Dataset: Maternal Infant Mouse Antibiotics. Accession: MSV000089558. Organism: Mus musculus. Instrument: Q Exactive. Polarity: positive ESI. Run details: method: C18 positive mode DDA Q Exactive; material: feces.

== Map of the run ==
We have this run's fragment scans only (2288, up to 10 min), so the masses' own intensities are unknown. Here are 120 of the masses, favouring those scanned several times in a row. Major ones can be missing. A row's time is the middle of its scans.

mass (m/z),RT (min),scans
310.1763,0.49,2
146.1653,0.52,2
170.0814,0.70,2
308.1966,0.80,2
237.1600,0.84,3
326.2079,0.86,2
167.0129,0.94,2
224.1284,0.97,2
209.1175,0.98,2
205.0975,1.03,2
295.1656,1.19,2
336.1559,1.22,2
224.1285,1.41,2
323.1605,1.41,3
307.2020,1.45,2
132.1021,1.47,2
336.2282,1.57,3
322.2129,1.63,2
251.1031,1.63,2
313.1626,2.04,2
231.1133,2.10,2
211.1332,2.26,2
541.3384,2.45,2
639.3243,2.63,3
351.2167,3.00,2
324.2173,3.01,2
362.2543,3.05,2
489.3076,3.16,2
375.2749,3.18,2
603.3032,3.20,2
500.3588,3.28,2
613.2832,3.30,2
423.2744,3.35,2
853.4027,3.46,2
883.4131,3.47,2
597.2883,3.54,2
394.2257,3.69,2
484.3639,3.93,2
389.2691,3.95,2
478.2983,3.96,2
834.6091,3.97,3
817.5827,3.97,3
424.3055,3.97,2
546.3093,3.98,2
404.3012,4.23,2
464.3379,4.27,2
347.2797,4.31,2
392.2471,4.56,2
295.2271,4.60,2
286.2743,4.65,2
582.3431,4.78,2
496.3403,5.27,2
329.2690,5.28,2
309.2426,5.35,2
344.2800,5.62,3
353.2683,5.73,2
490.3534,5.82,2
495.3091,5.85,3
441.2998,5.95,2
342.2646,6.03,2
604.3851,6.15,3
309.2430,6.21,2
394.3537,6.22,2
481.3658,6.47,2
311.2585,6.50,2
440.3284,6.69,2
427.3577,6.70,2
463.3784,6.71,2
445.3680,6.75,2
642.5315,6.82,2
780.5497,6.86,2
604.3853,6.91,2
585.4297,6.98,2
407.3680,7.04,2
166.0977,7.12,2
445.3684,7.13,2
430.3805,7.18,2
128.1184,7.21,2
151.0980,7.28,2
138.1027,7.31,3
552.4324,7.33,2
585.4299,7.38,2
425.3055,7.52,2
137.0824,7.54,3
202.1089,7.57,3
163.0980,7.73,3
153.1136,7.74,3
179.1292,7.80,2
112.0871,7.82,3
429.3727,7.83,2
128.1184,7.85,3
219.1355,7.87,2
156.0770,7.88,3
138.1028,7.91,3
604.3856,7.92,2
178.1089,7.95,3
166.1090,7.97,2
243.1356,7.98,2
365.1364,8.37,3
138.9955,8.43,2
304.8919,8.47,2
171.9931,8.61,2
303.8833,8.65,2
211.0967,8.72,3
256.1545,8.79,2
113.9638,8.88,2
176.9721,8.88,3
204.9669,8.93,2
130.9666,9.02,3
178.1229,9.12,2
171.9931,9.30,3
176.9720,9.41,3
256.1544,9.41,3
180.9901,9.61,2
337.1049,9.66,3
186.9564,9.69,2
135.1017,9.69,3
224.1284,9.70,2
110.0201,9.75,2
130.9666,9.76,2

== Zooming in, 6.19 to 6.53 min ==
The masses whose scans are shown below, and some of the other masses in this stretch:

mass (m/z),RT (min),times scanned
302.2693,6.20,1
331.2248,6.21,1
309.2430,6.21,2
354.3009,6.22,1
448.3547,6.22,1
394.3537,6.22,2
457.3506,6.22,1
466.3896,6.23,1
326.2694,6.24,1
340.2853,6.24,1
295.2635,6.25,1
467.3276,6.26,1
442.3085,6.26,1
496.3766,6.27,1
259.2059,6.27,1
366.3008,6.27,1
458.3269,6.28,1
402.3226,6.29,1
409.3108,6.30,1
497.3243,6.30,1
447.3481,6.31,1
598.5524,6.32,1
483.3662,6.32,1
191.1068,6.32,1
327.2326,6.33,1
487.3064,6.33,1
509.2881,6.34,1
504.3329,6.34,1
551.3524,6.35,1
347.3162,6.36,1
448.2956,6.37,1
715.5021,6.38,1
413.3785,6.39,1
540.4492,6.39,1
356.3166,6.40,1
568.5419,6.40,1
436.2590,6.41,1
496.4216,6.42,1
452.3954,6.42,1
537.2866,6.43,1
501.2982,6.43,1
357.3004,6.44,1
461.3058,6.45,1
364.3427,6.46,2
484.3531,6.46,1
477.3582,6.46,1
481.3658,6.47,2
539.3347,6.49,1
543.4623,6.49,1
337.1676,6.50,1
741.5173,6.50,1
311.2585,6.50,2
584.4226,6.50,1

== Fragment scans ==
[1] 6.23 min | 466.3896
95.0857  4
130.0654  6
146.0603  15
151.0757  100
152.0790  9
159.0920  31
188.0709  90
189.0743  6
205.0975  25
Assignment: Ion C28H52NO4+, likely [M+NH4]+ of C28H48O4; structure open.

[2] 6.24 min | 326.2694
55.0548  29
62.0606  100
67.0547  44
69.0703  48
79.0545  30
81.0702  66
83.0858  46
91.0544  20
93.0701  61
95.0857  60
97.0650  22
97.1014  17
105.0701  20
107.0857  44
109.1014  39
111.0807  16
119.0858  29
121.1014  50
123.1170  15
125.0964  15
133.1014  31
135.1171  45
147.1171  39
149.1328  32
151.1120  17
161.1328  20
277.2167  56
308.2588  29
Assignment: Ion formula C19H36NO3+; adduct and structure open.
Peaks:
  55.0548 C4H7+
  62.0606 C2H8NO+
  67.0547 C5H7+
  69.0703 C5H9+
  79.0545 C6H7+
  81.0702 C6H9+
  83.0858 C6H11+
  91.0544 C7H7+
  93.0701 C7H9+
  95.0857 C7H11+
  97.0650 C6H9O+
  97.1014 C7H13+
  105.0701 C8H9+
  107.0857 C8H11+
  109.1014 C8H13+
  111.0807 C7H11O+
  119.0858 C9H11+
  123.1170 C9H15+
  125.0964 C8H13O+
  147.1171 C11H15+
  149.1328 C11H17+
  151.1120 C10H15O+
  161.1328 C12H17+
  277.2167 C18H29O2+
  308.2588 C19H34NO2+ loss of H2O

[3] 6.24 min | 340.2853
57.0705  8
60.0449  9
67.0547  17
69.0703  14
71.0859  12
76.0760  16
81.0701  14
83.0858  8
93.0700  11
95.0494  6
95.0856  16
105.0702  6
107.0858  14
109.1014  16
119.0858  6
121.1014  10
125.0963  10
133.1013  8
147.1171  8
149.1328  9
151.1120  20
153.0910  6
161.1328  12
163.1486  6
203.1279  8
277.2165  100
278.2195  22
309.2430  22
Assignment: Ion formula C20H38NO3+; adduct and structure open.
Peaks:
  57.0705 C4H9+
  60.0449 C2H6NO+
  67.0547 C5H7+
  69.0703 C5H9+
  71.0859 C5H11+
  76.0760 C3H10NO+
  81.0701 C6H9+
  83.0858 C6H11+
  93.0700 C7H9+
  95.0494 C6H7O+
  95.0856 C7H11+
  105.0702 C8H9+
  107.0858 C8H11+
  109.1014 C8H13+
  119.0858 C9H11+
  125.0963 C8H13O+
  147.1171 C11H15+
  149.1328 C11H17+
  151.1120 C10H15O+
  153.0910 C9H13O2+
  161.1328 C12H17+
  163.1486 C12H19+
  277.2165 C18H29O2+
  309.2430 C19H33O3+ loss of CH5N

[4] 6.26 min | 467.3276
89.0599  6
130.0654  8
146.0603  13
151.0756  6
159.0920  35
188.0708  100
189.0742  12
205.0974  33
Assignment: C29H42N2O3, seen as [M+H]+: FA 18:2 amide of tryptophan. The chain is known only by its carbons and double bonds.
Peaks:
  130.0654 C9H8N+
  146.0603 C9H8NO+
  159.0920 C10H11N2+
  188.0708 C11H10NO2+
  205.0974 C11H13N2O2+

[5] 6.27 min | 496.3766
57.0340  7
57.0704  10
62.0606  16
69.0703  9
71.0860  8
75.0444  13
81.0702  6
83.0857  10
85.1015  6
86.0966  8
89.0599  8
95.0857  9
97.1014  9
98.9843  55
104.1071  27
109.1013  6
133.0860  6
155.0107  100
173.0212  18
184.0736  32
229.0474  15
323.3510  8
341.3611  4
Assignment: Lipid LPE O-20:0 (C25H54NO6P, [M+H]+); chains and positions are not fixed.
Peaks:
  57.0340 C3H5O+
  57.0704 C4H9+
  62.0606 C2H8NO+
  69.0703 C5H9+
  71.0860 C5H11+
  75.0444 C3H7O2+
  81.0702 C6H9+
  83.0857 C6H11+
  85.1015 C6H13+
  86.0966 C5H12N+
  95.0857 C7H11+
  97.1014 C7H13+
  98.9843 H4O4P+
  104.1071 C5H14NO+
  109.1013 C8H13+
  155.0107 C3H8O5P+
  173.0212 C3H10O6P+
  184.0736 C5H15NO4P+

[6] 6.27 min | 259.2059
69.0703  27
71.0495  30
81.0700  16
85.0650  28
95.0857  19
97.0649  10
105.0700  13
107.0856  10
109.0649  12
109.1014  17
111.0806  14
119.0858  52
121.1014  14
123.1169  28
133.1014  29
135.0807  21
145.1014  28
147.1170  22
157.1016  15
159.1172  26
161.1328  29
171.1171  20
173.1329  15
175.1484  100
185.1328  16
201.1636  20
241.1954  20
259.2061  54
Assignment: Ion formula C18H27O+; adduct and structure open. Class: Prenol lipids.
Peaks:
  69.0703 C5H9+
  71.0495 C4H7O+
  81.0700 C6H9+
  85.0650 C5H9O+
  95.0857 C7H11+
  97.0649 C6H9O+
  105.0700 C8H9+
  107.0856 C8H11+
  109.0649 C7H9O+
  109.1014 C8H13+
  111.0806 C7H11O+
  119.0858 C9H11+
  123.1169 C9H15+
  135.0807 C9H11O+
  145.1014 C11H13+
  147.1170 C11H15+
  157.1016 C12H13+
  159.1172 C12H15+
  161.1328 C12H17+ loss of C6H10O
  171.1171 C13H15+ loss of C5H12O
  173.1329 C13H17+ loss of C5H10O
  175.1484 C13H19+ loss of C5H8O
  185.1328 C14H17+ loss of C4H10O
  201.1636 C15H21+ loss of C3H6O
  241.1954 C18H25+ loss of H2O
  259.2061 precursor

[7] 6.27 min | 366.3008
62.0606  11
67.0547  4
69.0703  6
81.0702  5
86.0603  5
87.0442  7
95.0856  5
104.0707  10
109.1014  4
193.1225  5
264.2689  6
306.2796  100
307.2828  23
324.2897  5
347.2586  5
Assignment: Ion C22H40NO3+, likely [M+H]+ of C22H39NO3; structure open. Class: Fatty Acyls.
Ranked candidates for C22H39NO3 [M+H]+:
  CCCCCC=CCC=CCCCCCCCC(=O)NCCOC(C)=O (in silico): 0.22
  none of these: 0.78
Peaks:
  62.0606 C2H8NO+
  67.0547 C5H7+
  69.0703 C5H9+
  81.0702 C6H9+
  86.0603 C4H8NO+
  87.0442 C4H7O2+
  95.0856 C7H11+
  104.0707 C4H10NO2+
  109.1014 C8H13+
  193.1225 C12H17O2+
  264.2689 C18H34N+
  306.2796 C20H36NO+ loss of C2H4O2
  324.2897 C20H38NO2+ loss of C2H2O

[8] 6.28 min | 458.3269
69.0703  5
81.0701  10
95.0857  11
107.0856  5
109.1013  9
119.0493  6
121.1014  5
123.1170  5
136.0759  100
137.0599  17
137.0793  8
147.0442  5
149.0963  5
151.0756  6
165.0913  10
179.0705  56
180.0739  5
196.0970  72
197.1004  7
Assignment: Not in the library, but it fragments like FA 18:2 amide of tyrosine offset by +14.0157 = +CH2. (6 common, 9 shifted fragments) Likely C28H43NO4, observed as [M+H]+. Most simply one more CH2 (methylated form or homolog), position undetermined. Treat the relationship as a lead only.
Peaks:
  81.0701 C6H9+
  95.0857 C7H11+
  107.0856 C8H11+
  109.1013 C8H13+
  119.0493 C8H7O+
  123.1170 C9H15+
  136.0759 C8H10NO+
  137.0599 C8H9O2+
  147.0442 C9H7O2+
  179.0705 C10H11O3+
  196.0970 C10H14NO3+

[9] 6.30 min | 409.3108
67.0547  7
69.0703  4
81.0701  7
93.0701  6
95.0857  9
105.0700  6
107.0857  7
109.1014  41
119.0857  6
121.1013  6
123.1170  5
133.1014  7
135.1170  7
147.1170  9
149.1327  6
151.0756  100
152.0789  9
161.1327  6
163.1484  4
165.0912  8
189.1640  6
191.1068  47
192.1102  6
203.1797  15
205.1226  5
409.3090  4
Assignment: Ion formula C28H41O2+; adduct and structure open. Class: Prenol lipids.
Peaks:
  67.0547 C5H7+
  69.0703 C5H9+
  81.0701 C6H9+
  93.0701 C7H9+
  95.0857 C7H11+
  105.0700 C8H9+
  107.0857 C8H11+
  109.1014 C8H13+
  119.0857 C9H11+
  123.1170 C9H15+
  147.1170 C11H15+
  149.1327 C11H17+
  151.0756 C9H11O2+
  161.1327 C12H17+
  163.1484 C12H19+
  165.0912 C10H13O2+
  189.1640 C14H21+
  191.1068 C12H15O2+
  203.1797 C15H23+
  205.1226 C13H17O2+
  409.3090 precursor

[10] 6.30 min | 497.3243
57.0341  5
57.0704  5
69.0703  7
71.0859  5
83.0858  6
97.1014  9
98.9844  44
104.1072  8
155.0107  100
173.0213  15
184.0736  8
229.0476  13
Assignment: Lipid LPG O-18:1 (C24H49O8P, [M+H]+); chains and positions are not fixed.
Peaks:
  57.0341 C3H5O+
  57.0704 C4H9+
  69.0703 C5H9+
  71.0859 C5H11+
  83.0858 C6H11+
  97.1014 C7H13+
  98.9844 H4O4P+
  155.0107 C3H8O5P+
  173.0213 C3H10O6P+
  229.0476 C6H14O7P+

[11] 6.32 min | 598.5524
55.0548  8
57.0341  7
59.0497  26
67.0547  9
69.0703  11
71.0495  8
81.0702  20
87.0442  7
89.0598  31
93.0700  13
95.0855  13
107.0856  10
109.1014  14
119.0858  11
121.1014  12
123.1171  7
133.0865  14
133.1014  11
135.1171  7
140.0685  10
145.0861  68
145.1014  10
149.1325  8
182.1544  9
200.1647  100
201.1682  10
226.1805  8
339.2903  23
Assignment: Small ions: 149.1325 C11H17+, 145.1014 C11H13+, 145.0861 C7H13O3+, 123.1171 C9H15+, 119.0858 C9H11+, 109.1014 C8H13+, 107.0856 C8H11+, 95.0855 C7H11+, 93.0700 C7H9+, 89.0598 C4H9O2+, 87.0442 C4H7O2+, 81.0702 C6H9+, 71.0495 C4H7O+, 69.0703 C5H9+, 67.0547 C5H7+, 59.0497 C3H7O+. Formula: undetermined. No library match.

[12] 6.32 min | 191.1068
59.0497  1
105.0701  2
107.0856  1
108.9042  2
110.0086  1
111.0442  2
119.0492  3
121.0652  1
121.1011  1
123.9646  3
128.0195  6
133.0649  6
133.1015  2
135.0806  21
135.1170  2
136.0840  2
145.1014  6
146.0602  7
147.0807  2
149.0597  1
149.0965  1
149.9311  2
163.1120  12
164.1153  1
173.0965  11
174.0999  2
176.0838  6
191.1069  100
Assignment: Ion formula C12H15O2+; adduct and structure open.
Peaks:
  59.0497 C3H7O+
  105.0701 C8H9+ loss of C4H6O2
  107.0856 C8H11+ loss of C4H4O2
  111.0442 C6H7O2+ loss of C6H8
  119.0492 C8H7O+ loss of C4H8O
  121.0652 C8H9O+ loss of C4H6O
  133.0649 C9H9O+ loss of C3H6O
  135.0806 C9H11O+ loss of C3H4O
  145.1014 C11H13+ loss of CH2O2
  147.0807 C10H11O+ loss of C2H4O
  149.0597 C9H9O2+ loss of C3H6
  149.0965 C10H13O+ loss of C2H2O
  163.1120 C11H15O+ loss of CO
  173.0965 C12H13O+ loss of H2O
  176.0838 C11H12O2+•
  191.1069 precursor

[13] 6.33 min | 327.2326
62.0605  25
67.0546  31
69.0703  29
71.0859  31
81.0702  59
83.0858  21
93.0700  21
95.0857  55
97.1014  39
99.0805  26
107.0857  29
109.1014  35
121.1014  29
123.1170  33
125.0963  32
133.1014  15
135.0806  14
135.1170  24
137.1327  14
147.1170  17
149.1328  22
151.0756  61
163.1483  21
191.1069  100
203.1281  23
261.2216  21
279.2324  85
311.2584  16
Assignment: Small ions: 163.1483 C12H19+, 151.0756 C9H11O2+, 149.1328 C11H17+, 147.1170 C11H15+, 137.1327 C10H17+, 135.0806 C9H11O+, 125.0963 C8H13O+, 123.1170 C9H15+, 109.1014 C8H13+, 107.0857 C8H11+, 99.0805 C6H11O+, 97.1014 C7H13+, 95.0857 C7H11+, 93.0700 C7H9+, 83.0858 C6H11+, 81.0702 C6H9+, 71.0859 C5H11+, 69.0703 C5H9+, 67.0546 C5H7+, 62.0605 C2H8NO+. Formula: undetermined. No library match.

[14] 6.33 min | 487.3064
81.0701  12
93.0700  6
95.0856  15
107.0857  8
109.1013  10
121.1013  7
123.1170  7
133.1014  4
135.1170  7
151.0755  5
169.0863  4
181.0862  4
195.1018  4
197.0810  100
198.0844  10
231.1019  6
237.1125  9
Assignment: Ion formula C29H43O6+; adduct and structure open. Class: Prenol lipids.
Peaks:
  81.0701 C6H9+
  93.0700 C7H9+
  95.0856 C7H11+
  107.0857 C8H11+
  109.1013 C8H13+
  123.1170 C9H15+
  151.0755 C9H11O2+
  169.0863 C9H13O3+
  181.0862 C10H13O3+
  195.1018 C11H15O3+
  197.0810 C10H13O4+
  231.1019 C14H15O3+
  237.1125 C13H17O4+

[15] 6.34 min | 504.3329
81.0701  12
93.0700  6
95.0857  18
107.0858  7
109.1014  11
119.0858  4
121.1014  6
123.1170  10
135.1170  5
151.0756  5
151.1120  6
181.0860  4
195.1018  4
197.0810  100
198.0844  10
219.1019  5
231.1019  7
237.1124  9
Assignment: Ion formula C29H46NO6+; adduct and structure open.
Peaks:
  81.0701 C6H9+
  93.0700 C7H9+
  95.0857 C7H11+
  107.0858 C8H11+
  109.1014 C8H13+
  119.0858 C9H11+
  123.1170 C9H15+
  151.0756 C9H11O2+
  151.1120 C10H15O+
  181.0860 C10H13O3+
  195.1018 C11H15O3+
  197.0810 C10H13O4+
  219.1019 C13H15O3+
  231.1019 C14H15O3+
  237.1124 C13H17O4+

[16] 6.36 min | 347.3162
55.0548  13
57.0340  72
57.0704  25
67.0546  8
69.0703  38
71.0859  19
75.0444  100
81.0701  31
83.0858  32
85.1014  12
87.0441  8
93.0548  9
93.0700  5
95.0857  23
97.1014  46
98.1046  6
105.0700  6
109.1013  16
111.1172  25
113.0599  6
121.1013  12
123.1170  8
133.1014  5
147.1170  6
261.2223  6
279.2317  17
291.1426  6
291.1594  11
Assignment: Ion C20H43O4+, likely [M+H]+ of C20H42O4; structure open.
Ranked candidates for C20H42O4 [M+H]+:
  3-(2-hydroxyheptadecoxy)propane-1,2-diol, CCCCCCCCCCCCCCCC(O)COCC(O)CO: 0.05
  1-O-(2R-methoxy-hexadecyl)-glycerol, CCCCCCCCCCCCCCC(COCC(O)CO)OC: 0.05
  none of these: 0.90
Peaks:
  55.0548 C4H7+
  57.0340 C3H5O+
  57.0704 C4H9+
  67.0546 C5H7+
  69.0703 C5H9+
  71.0859 C5H11+
  75.0444 C3H7O2+
  81.0701 C6H9+
  83.0858 C6H11+
  85.1014 C6H13+
  87.0441 C4H7O2+
  93.0548 C3H9O3+
  93.0700 C7H9+
  95.0857 C7H11+
  97.1014 C7H13+
  105.0700 C8H9+
  109.1013 C8H13+
  111.1172 C8H15+
  113.0599 C6H9O2+
  123.1170 C9H15+
  147.1170 C11H15+

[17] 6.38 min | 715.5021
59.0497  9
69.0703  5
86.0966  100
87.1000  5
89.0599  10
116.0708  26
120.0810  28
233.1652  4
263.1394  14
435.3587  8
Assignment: Ion C40H67N4O7+, likely [M+H]+ of C40H66N4O7; structure open. Class: Polypeptides.
Peaks:
  59.0497 C3H7O+
  69.0703 C5H9+
  86.0966 C5H12N+
  116.0708 C5H10NO2+
  120.0810 C8H10N+
  233.1652 C14H21N2O+
  263.1394 C14H19N2O3+
  435.3587 C26H47N2O3+

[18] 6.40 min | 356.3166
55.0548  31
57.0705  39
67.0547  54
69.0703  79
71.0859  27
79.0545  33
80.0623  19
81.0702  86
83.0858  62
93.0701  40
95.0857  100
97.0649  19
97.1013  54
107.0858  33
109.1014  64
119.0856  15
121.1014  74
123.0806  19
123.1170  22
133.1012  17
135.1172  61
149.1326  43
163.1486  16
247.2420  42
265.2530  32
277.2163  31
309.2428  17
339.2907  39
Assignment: Ion C21H42NO3+, likely [M+NH4]+ of C21H38O3; structure open.
Peaks:
  55.0548 C4H7+
  57.0705 C4H9+
  67.0547 C5H7+
  69.0703 C5H9+
  71.0859 C5H11+
  79.0545 C6H7+
  81.0702 C6H9+
  83.0858 C6H11+
  93.0701 C7H9+
  95.0857 C7H11+
  97.0649 C6H9O+
  97.1013 C7H13+
  107.0858 C8H11+
  109.1014 C8H13+
  119.0856 C9H11+
  123.0806 C8H11O+
  123.1170 C9H15+
  149.1326 C11H17+
  163.1486 C12H19+
  247.2420 C18H31+
  265.2530 C18H33O+ loss of C3H9NO2
  339.2907 C21H39O3+ loss of NH3

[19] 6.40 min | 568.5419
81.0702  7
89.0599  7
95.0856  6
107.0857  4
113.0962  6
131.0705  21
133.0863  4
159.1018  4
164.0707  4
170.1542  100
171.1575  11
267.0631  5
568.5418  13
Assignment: Small ions: 170.1542 C10H20NO+, 131.0705 C6H11O3+, 113.0962 C7H13O+, 95.0856 C7H11+, 89.0599 C4H9O2+, 81.0702 C6H9+. Candidate ion formulas, none certain: C34H70N3O3+, score 0.14. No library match.

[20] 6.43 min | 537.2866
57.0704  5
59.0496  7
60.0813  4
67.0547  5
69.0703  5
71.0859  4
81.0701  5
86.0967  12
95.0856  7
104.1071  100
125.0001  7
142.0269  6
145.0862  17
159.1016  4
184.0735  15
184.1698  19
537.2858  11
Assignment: Small ions: 145.0862 C7H13O3+, 104.1071 C5H14NO+, 95.0856 C7H11+, 86.0967 C5H12N+, 81.0701 C6H9+, 69.0703 C5H9+, 59.0496 C3H7O+. Formula: undetermined. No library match.

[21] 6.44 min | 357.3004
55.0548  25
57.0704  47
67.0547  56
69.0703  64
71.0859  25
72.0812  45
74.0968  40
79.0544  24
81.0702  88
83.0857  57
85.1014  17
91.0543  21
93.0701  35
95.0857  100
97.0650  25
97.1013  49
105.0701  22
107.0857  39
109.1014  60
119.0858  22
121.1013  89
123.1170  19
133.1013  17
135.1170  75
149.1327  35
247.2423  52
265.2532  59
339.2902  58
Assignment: C21H40O4, seen as [M+H]+: MG 18:1.
Peaks:
  55.0548 C4H7+
  57.0704 C4H9+
  67.0547 C5H7+
  69.0703 C5H9+
  71.0859 C5H11+
  79.0544 C6H7+
  81.0702 C6H9+
  83.0857 C6H11+
  85.1014 C6H13+
  93.0701 C7H9+
  95.0857 C7H11+
  97.0650 C6H9O+
  97.1013 C7H13+
  107.0857 C8H11+
  109.1014 C8H13+
  123.1170 C9H15+
  149.1327 C11H17+
  247.2423 C18H31+
  265.2532 C18H33O+ loss of C3H8O3
  339.2902 C21H39O3+ loss of H2O

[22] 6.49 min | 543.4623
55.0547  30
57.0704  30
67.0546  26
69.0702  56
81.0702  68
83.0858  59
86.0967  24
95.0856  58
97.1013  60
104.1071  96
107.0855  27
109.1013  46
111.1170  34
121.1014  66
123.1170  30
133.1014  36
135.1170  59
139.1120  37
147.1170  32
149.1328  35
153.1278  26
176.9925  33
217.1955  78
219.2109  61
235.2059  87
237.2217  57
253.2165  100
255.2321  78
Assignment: Small ions: 153.1278 C10H17O+, 149.1328 C11H17+, 147.1170 C11H15+, 139.1120 C9H15O+, 123.1170 C9H15+, 111.1170 C8H15+, 109.1013 C8H13+, 107.0855 C8H11+, 104.1071 C5H14NO+, 97.1013 C7H13+, 95.0856 C7H11+, 86.0967 C5H12N+, 83.0858 C6H11+, 81.0702 C6H9+, 69.0702 C5H9+, 67.0546 C5H7+, 57.0704 C4H9+, 55.0547 C4H7+. Formula: undetermined. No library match.

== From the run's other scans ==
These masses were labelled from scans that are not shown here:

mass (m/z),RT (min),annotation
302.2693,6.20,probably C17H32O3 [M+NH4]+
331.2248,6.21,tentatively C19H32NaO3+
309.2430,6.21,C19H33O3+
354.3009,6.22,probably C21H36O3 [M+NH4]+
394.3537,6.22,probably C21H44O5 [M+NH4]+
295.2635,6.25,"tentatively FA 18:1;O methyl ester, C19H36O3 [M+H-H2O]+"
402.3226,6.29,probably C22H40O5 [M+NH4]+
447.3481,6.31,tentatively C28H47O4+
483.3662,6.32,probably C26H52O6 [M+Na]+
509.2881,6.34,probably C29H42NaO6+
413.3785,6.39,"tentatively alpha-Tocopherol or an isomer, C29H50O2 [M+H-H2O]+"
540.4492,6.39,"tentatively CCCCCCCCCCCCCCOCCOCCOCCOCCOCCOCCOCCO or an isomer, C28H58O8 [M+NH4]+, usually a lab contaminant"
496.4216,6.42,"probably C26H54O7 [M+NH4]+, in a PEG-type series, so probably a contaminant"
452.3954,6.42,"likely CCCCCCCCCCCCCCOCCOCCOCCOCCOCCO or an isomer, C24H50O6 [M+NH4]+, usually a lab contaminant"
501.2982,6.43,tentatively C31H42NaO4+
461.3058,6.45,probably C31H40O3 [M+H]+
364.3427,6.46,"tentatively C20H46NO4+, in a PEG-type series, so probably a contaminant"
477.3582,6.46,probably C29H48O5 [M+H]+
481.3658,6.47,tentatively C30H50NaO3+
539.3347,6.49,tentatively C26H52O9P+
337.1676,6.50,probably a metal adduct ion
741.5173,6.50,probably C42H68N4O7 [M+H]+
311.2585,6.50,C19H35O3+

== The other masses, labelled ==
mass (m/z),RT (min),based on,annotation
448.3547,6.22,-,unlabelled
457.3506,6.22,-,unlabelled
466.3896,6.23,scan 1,probably C28H48O4 [M+NH4]+
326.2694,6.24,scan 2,C19H36NO3+
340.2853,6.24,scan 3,C20H38NO3+
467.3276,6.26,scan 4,"putatively FA 18:2 amide of tryptophan, C29H42N2O3 [M+H]+"
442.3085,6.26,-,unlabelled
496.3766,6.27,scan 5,"LPE O-20:0, C25H54NO6P [M+H]+"
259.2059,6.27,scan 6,C18H27O+
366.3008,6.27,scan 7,probably C22H39NO3 [M+H]+
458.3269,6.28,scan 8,probably C28H43NO4 [M+H]+
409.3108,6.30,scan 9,C28H41O2+
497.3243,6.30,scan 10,"LPG O-18:1, C24H49O8P [M+H]+"
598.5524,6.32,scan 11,unlabelled
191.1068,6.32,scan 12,C12H15O2+
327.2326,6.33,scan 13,unlabelled
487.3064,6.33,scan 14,C29H43O6+
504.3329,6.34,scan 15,C29H46NO6+
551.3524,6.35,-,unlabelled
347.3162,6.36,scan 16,probably C20H42O4 [M+H]+
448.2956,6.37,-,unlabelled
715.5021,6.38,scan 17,probably C40H66N4O7 [M+H]+
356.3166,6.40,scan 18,probably C21H38O3 [M+NH4]+
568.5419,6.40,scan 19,unlabelled
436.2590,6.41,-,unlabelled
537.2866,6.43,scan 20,unlabelled
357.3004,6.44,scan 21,"putatively MG 18:1, C21H40O4 [M+H]+"
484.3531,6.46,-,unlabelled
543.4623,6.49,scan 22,unlabelled
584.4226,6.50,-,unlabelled